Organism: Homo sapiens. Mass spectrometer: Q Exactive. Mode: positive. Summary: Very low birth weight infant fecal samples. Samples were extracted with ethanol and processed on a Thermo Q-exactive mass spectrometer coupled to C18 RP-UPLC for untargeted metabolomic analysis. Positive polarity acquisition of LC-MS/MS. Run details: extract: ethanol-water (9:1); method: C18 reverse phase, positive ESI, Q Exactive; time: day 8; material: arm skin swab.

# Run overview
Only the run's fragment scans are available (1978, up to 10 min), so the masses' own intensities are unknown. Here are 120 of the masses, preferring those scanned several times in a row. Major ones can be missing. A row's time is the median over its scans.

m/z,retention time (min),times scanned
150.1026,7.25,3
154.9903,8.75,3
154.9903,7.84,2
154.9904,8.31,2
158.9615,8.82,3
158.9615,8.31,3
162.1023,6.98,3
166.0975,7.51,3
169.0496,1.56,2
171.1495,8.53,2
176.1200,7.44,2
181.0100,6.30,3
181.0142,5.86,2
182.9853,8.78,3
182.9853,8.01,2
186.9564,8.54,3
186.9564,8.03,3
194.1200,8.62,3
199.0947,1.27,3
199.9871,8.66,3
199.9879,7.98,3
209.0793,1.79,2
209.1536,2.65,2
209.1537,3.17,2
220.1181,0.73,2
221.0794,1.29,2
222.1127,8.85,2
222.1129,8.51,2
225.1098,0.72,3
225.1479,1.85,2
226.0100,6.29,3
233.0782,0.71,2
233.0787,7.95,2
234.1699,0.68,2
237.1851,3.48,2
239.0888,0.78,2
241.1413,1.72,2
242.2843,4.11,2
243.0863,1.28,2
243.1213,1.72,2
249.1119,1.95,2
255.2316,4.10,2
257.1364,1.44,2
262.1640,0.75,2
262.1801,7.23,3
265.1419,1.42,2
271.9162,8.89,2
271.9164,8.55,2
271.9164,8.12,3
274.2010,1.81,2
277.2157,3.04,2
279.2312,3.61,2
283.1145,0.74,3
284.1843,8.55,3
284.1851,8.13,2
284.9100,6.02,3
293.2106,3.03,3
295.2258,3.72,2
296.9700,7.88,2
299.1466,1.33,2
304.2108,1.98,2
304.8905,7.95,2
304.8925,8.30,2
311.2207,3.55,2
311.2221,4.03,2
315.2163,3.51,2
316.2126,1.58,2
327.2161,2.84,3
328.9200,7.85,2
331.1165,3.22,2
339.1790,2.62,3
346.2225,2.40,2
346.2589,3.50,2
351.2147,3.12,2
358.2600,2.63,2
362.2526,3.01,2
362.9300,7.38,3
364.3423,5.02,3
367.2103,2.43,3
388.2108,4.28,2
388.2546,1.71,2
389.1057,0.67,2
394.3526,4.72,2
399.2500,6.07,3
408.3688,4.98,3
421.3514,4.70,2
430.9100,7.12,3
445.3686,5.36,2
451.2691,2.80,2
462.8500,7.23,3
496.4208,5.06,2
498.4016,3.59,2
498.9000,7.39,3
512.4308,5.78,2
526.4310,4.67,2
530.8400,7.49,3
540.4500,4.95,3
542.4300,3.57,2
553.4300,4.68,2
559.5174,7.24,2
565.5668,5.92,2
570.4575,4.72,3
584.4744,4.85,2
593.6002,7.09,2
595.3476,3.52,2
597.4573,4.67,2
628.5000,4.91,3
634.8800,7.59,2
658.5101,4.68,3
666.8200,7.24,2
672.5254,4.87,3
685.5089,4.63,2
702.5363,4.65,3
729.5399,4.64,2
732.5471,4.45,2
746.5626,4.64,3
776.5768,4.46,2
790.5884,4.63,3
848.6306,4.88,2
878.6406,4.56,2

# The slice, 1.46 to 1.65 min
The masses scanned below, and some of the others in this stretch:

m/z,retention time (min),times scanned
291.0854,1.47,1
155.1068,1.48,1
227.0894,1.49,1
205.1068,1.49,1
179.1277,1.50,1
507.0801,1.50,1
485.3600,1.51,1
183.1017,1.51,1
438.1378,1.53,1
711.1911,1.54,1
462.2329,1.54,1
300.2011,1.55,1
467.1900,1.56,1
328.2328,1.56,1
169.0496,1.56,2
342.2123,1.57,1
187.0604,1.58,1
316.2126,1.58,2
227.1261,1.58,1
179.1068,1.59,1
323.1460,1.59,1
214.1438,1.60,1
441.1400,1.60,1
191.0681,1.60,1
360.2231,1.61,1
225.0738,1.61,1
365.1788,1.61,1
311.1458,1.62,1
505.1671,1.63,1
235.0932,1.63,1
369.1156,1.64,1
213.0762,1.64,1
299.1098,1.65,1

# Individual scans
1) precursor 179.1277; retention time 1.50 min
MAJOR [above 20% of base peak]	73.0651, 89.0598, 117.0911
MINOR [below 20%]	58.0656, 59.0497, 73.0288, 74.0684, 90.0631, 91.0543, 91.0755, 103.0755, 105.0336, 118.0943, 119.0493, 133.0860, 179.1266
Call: [M+H]+ of C8H18O4; a weak lead is 2-[2-(2-Ethoxyethoxy)ethoxy]ethanol, CCOCCOCCOCCO or something close to it. Estimated probability 0.57. Likely class: Organooxygen compounds.
Possible structures for C8H18O4 [M+H]+ (probability):
- 2-[2-(2-Ethoxyethoxy)ethoxy]ethanol, CCOCCOCCOCCO, p=0.42
- none of these, p=0.58
Peak assignments:
- 179.1266 C8H19O4+ (precursor)
- 133.0860 C6H13O3+ (loss of C2H6O)
- 117.0911 C6H13O2+ (loss of C2H6O2)
- 91.0543 C7H7+
- 89.0598 C4H9O2+ (loss of C4H10O2)
- 73.0651 C4H9O+ (loss of C4H10O3)

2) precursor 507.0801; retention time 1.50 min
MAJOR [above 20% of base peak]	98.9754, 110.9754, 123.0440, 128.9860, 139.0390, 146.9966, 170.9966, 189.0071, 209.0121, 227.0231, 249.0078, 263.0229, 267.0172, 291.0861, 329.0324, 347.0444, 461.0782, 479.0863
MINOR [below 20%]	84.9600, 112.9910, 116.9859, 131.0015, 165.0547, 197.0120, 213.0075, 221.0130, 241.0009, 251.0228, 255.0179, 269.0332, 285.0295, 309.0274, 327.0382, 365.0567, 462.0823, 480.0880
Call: Reads as metal adduct ion. Estimated probability 0.75.

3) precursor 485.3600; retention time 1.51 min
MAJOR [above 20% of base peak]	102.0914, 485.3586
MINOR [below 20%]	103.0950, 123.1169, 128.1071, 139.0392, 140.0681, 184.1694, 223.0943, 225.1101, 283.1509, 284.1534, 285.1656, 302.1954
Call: Tentatively CC1(C)CC(OC(=O)CCC(=O)OC2CC(C)(C)N(CCO)C(C)(C)C2)CC(C)(C)N1CCO (C26H48N2O6, [M+H]+). Estimated probability 0.70.
Possible structures for C26H48N2O6 [M+H]+ (probability):
- CC1(C)CC(OC(=O)CCC(=O)OC2CC(C)(C)N(CCO)C(C)(C)C2)CC(C)(C)N1CCO, p=0.70
- CCON1C(C)(C)CC(OC(=O)CCC(=O)OC2CC(C)(C)N(OCC)C(C)(C)C2)CC1(C)C, p=0.04
- none of these, p=0.26
Peak assignments:
- 485.3586 C26H49N2O6+ (precursor)
- 302.1954 C15H28NO5+ (loss of C11H21NO)
- 184.1694 C11H22NO+
- 139.0392 C7H7O3+
- 123.1169 C9H15+
- 102.0914 C5H12NO+

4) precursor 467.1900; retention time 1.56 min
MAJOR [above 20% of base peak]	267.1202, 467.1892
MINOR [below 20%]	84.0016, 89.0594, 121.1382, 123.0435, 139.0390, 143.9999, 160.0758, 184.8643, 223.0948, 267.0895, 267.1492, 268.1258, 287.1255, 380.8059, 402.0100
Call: Ion formula probably C21H32NaO10+. A better scan would help confirm this. Estimated probability 0.72.
Peak assignments:
- 467.1892 C21H32NaO10+ (precursor)
- 287.1255 C15H20NaO4+ (loss of C6H12O6)
- 267.1202 C12H20NaO5+
- 223.0948 C10H16NaO4+
- 139.0390 C7H7O3+
- 123.0435 C7H7O2+
- 89.0594 C4H9O2+

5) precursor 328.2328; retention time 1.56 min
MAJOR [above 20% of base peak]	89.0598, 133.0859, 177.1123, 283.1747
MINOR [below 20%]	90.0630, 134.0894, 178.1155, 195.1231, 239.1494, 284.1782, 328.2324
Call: Tentatively CCOCCOCCOCCOCCOCCOCCO (C14H30O7, [M+NH4]+). Estimated probability 0.63. Likely class: Organooxygen compounds.
Possible structures for C14H30O7 [M+NH4]+ (probability):
- CCOCCOCCOCCOCCOCCOCCO, p=0.63
- none of these, p=0.37
Peak assignments:
- 328.2324 C14H34NO7+ (precursor)
- 283.1747 C12H27O7+ (loss of C2H7N)
- 195.1231 C8H19O5+ (loss of C6H15NO2)
- 177.1123 C8H17O4+
- 133.0859 C6H13O3+
- 89.0598 C4H9O2+

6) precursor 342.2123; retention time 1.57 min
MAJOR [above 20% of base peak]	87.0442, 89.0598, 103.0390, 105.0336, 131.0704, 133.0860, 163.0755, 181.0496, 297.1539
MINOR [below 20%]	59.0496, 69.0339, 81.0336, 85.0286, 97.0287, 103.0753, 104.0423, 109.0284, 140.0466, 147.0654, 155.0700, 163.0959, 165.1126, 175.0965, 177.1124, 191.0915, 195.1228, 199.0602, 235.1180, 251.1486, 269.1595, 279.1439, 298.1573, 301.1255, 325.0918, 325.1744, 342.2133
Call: C14H32NO8+; most likely C14H28O8 as [M+NH4]+. No structure assigned. Estimated probability 0.87.
Possible structures for C14H28O8 [M+NH4]+ (probability):
- CCOC(=O)COCCOCCOCCOCCOCCO, p=0.12
- none of these, p=0.88
Peak assignments:
- 342.2133 C14H32NO8+ (precursor)
- 297.1539 C12H25O8+ (loss of C2H7N)
- 279.1439 C12H23O7+
- 269.1595 C11H25O7+ (loss of C3H7NO)
- 251.1486 C11H23O6+ (loss of C3H9NO2)
- 181.0496 C9H9O4+
- 177.1124 C8H17O4+ (loss of C6H15NO4)
- 175.0965 C8H15O4+
- 163.0959 C7H15O4+ (loss of C7H17NO4)
- 163.0755 C10H11O2+
- 155.0700 C8H11O3+
- 147.0654 C6H11O4+
- 133.0860 C6H13O3+
- 131.0704 C6H11O3+
- 105.0336 C7H5O+
- 103.0753 C5H11O2+
- 103.0390 C4H7O3+
- 89.0598 C4H9O2+
- 87.0442 C4H7O2+
- 85.0286 C4H5O2+
- 81.0336 C5H5O+
- 69.0339 C4H5O+

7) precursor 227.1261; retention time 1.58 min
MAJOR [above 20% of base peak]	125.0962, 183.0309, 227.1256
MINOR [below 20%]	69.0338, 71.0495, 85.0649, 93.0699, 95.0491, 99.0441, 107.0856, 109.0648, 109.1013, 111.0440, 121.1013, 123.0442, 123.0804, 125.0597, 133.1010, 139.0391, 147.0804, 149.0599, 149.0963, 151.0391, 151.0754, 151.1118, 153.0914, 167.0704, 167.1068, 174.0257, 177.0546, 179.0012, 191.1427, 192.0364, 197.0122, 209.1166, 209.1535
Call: Neutral losses: H2O to 209.1166. Fragments with one fitting formula: 133.1010 C10H13+, 121.1013 C9H13+, 109.1013 C8H13+, 107.0856 C8H11+, 93.0699 C7H9+, 71.0495 C4H7O+.

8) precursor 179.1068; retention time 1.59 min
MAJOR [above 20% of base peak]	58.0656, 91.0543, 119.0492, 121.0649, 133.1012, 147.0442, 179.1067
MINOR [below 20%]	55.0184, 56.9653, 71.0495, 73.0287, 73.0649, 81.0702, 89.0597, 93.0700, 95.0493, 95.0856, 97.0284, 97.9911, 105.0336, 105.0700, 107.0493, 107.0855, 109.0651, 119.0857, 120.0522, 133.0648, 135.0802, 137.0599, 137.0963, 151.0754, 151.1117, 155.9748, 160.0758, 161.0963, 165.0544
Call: C11H15O2+; most likely C11H14O2 as [M+H]+. No structure assigned. Estimated probability 0.89.
Peak assignments:
- 179.1067 C11H15O2+ (precursor)
- 161.0963 C11H13O+ (loss of H2O)
- 151.1117 C10H15O+ (loss of CO)
- 151.0754 C9H11O2+ (loss of C2H4)
- 137.0963 C9H13O+ (loss of C2H2O)
- 137.0599 C8H9O2+ (loss of C3H6)
- 135.0802 C9H11O+ (loss of C2H4O)
- 133.1012 C10H13+ (loss of CH2O2)
- 133.0648 C9H9O+ (loss of C2H6O)
- 121.0649 C8H9O+ (loss of C3H6O)
- 119.0857 C9H11+ (loss of C2H4O2)
- 119.0492 C8H7O+ (loss of C3H8O)
- 109.0651 C7H9O+ (loss of C4H6O)
- 107.0855 C8H11+ (loss of C3H4O2)
- 107.0493 C7H7O+ (loss of C4H8O)
- 105.0700 C8H9+ (loss of C3H6O2)
- 105.0336 C7H5O+ (loss of C4H10O)
- 97.0284 C5H5O2+ (loss of C6H10)
- 95.0856 C7H11+ (loss of C4H4O2)
- 95.0493 C6H7O+ (loss of C5H8O)
- 93.0700 C7H9+ (loss of C4H6O2)
- 91.0543 C7H7+ (loss of C4H8O2)
- 81.0702 C6H9+ (loss of C5H6O2)
- 73.0649 C4H9O+ (loss of C7H6O)
- 73.0287 C3H5O2+ (loss of C8H10)
- 71.0495 C4H7O+ (loss of C7H8O)
- 55.0184 C3H3O+ (loss of C8H12O)

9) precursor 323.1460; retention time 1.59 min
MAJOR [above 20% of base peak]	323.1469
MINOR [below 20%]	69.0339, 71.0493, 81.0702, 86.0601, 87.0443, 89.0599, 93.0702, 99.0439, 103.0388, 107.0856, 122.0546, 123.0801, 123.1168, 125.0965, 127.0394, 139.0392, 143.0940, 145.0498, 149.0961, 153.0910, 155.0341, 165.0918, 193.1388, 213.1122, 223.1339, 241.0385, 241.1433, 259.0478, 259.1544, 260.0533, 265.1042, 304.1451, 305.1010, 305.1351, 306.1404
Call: Ion formula probably C15H24NaO6+. Estimated probability 0.58.
Peak assignments:
- 323.1469 C15H24NaO6+ (precursor)
- 305.1351 C15H22NaO5+ (loss of H2O)
- 265.1042 C12H18NaO5+ (loss of C3H6O)
- 259.1544 C13H23O5+ (loss of C2HNaO)
- 241.1433 C13H21O4+ (loss of C2H3NaO2)
- 223.1339 C13H19O3+ (loss of C2H5NaO3)
- 213.1122 C11H17O4+ (loss of C4H7NaO2)
- 165.0918 C10H13O2+ (loss of C5H11NaO4)
- 155.0341 C7H7O4+ (loss of C8H17NaO2)
- 153.0910 C9H13O2+ (loss of C6H11NaO4)
- 149.0961 C10H13O+ (loss of C5H11NaO5)
- 145.0498 C6H9O4+ (loss of C9H15NaO2)
- 139.0392 C7H7O3+ (loss of C8H17NaO3)
- 127.0394 C6H7O3+ (loss of C9H17NaO3)
- 125.0965 C8H13O+ (loss of C7H11NaO5)
- 123.1168 C9H15+
- 123.0801 C8H11O+
- 107.0856 C8H11+
- 103.0388 C4H7O3+
- 99.0439 C5H7O2+
- 93.0702 C7H9+
- 89.0599 C4H9O2+
- 87.0443 C4H7O2+
- 81.0702 C6H9+
- 71.0493 C4H7O+
- 69.0339 C4H5O+

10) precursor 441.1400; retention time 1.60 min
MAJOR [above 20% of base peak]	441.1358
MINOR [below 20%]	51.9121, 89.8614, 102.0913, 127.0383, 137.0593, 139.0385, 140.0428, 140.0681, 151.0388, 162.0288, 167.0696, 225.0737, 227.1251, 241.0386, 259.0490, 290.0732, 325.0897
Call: Tentative formulas, best first: C17H27N2NaO8P+ 0.24.

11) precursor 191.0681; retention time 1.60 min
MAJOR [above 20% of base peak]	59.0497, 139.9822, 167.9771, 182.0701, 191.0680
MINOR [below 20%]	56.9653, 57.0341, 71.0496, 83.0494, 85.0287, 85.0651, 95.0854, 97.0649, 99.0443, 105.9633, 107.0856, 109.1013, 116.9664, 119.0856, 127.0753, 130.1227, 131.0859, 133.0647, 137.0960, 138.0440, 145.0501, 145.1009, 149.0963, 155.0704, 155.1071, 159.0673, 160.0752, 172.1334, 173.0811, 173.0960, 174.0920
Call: Ion formula probably C9H12NaO3+. This ion alone may not settle the call.

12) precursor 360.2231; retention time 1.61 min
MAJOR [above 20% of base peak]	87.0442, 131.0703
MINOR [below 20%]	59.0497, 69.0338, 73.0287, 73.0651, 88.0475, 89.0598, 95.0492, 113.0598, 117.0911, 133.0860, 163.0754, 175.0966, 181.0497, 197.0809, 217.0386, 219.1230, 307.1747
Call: Ion formula probably C14H34NO9+. Estimated probability 0.58.
Peak assignments:
- 307.1747 C14H27O7+ (loss of 2 H2O + NH3)
- 175.0966 C8H15O4+
- 131.0703 C6H11O3+
- 113.0598 C6H9O2+
- 89.0598 C4H9O2+
- 87.0442 C4H7O2+

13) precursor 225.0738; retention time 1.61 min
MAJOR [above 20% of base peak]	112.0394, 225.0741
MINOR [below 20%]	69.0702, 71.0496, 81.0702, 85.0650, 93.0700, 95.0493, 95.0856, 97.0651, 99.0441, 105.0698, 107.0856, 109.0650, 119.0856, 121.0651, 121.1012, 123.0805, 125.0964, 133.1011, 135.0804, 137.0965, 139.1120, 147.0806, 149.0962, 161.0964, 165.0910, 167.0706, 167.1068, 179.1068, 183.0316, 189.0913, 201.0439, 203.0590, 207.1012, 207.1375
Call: C9H14NaO5+; most likely C9H14O5 as [M+Na]+. No structure assigned. A better scan would help confirm this. Estimated probability 0.72.
Peak assignments:
- 225.0741 C9H14NaO5+ (precursor)
- 167.0706 C9H11O3+
- 123.0805 C8H11O+ (loss of CH3NaO4)
- 121.0651 C8H9O+
- 109.0650 C7H9O+ (loss of C2H5NaO4)
- 107.0856 C8H11+ (loss of CH3NaO5)
- 105.0698 C8H9+
- 99.0441 C5H7O2+ (loss of C4H7NaO3)
- 97.0651 C6H9O+ (loss of C3H5NaO4)
- 95.0856 C7H11+ (loss of C2H3NaO5)
- 95.0493 C6H7O+ (loss of C3H7NaO4)
- 93.0700 C7H9+ (loss of C2H5NaO5)
- 85.0650 C5H9O+ (loss of C4H5NaO4)
- 81.0702 C6H9+ (loss of C3H5NaO5)
- 71.0496 C4H7O+ (loss of C5H7NaO4)
- 69.0702 C5H9+ (loss of C4H5NaO5)

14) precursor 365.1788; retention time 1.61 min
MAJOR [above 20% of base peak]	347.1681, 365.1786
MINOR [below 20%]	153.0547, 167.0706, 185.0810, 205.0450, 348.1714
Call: Ion formula probably C16H29O9+. This ion alone may not settle the call. Estimated probability 0.76.
Peak assignments:
- 365.1786 C16H29O9+ (precursor)
- 347.1681 C16H27O8+ (loss of H2O)
- 185.0810 C9H13O4+ (loss of C7H16O5)

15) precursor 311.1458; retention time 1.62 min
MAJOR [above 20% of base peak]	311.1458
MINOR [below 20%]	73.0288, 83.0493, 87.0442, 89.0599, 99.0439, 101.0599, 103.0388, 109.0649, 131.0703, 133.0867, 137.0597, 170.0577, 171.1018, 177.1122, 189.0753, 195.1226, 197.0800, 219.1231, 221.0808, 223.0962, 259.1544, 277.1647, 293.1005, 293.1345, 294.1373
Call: Ion formula probably C14H24NaO6+. A better scan would help confirm this. Estimated probability 0.75.
Peak assignments:
- 311.1458 C14H24NaO6+ (precursor)
- 293.1345 C14H22NaO5+ (loss of H2O)
- 259.1544 C13H23O5+ (loss of CHNaO)
- 223.0962 C12H15O4+
- 219.1231 C10H19O5+ (loss of C4H5NaO)
- 197.0800 C10H13O4+
- 195.1226 C8H19O5+ (loss of C6H5NaO)
- 189.0753 C8H13O5+ (loss of C6H11NaO)
- 177.1122 C8H17O4+ (loss of C6H7NaO2)
- 170.0577 C8H10O4+•
- 137.0597 C8H9O2+
- 133.0867 C6H13O3+ (loss of C8H11NaO3)
- 131.0703 C6H11O3+ (loss of C8H13NaO3)
- 109.0649 C7H9O+
- 103.0388 C4H7O3+
- 101.0599 C5H9O2+
- 99.0439 C5H7O2+
- 89.0599 C4H9O2+
- 87.0442 C4H7O2+
- 83.0493 C5H7O+
- 73.0288 C3H5O2+

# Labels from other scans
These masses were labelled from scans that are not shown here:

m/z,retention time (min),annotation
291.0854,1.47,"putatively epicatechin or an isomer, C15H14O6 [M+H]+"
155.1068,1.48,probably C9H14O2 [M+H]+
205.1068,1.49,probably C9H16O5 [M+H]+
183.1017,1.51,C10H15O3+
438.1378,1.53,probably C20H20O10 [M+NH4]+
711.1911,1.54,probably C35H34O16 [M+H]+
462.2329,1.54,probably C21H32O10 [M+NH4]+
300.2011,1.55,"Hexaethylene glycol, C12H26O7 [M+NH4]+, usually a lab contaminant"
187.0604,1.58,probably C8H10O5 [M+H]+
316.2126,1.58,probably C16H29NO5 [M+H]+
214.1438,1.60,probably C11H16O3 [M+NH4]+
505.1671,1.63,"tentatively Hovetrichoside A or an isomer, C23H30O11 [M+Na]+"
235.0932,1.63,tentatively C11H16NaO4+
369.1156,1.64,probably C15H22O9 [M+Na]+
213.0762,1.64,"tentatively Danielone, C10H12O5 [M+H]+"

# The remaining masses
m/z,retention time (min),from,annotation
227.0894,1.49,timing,probably [M+Na]+ of the molecule that gives 205.1068 (C9H16O5)
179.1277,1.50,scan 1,"tentatively 2-[2-(2-Ethoxyethoxy)ethoxy]ethanol or an isomer, C8H18O4 [M+H]+, usually a lab contaminant"
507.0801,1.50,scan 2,probably a metal adduct ion
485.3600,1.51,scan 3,"tentatively CC1(C)CC(OC(=O)CCC(=O)OC2CC(C)(C)N(CCO)C(C)(C)C2)CC(C)(C)N1CCO, C26H48N2O6 [M+H]+, usually a lab contaminant"
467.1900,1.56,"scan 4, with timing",probably [M+Na]+ of the molecule that gives 462.2329 (C21H32O10)
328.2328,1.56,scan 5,"tentatively CCOCCOCCOCCOCCOCCOCCO, C14H30O7 [M+NH4]+, usually a lab contaminant"
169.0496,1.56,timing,probably [M+H-H2O]+ of the molecule that gives 187.0604 (C8H10O5)
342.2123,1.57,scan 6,probably C14H28O8 [M+NH4]+
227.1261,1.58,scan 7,no label
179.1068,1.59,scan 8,probably C11H14O2 [M+H]+
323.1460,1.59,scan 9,tentatively C15H24NaO6+
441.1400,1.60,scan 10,no label
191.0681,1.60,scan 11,tentatively C9H12NaO3+
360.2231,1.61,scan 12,"tentatively C14H34NO9+, in a PEG-type series, so probably a contaminant"
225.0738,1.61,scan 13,probably C9H14O5 [M+Na]+
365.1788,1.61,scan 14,tentatively C16H29O9+
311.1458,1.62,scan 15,tentatively C14H24NaO6+
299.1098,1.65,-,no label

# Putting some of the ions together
- At 1.49 min, 2 masses probably come from one molecule, C9H16O5: 205.1068 [M+H]+ and 227.0894 [M+Na]+.
- At 1.54 min, 2 masses probably come from one molecule, C21H32O10: 462.2329 [M+NH4]+ and 467.1900 [M+Na]+.
- At 1.58 min, 2 masses probably come from one molecule, C8H10O5: 187.0604 [M+H]+ and 169.0496 [M+H-H2O]+.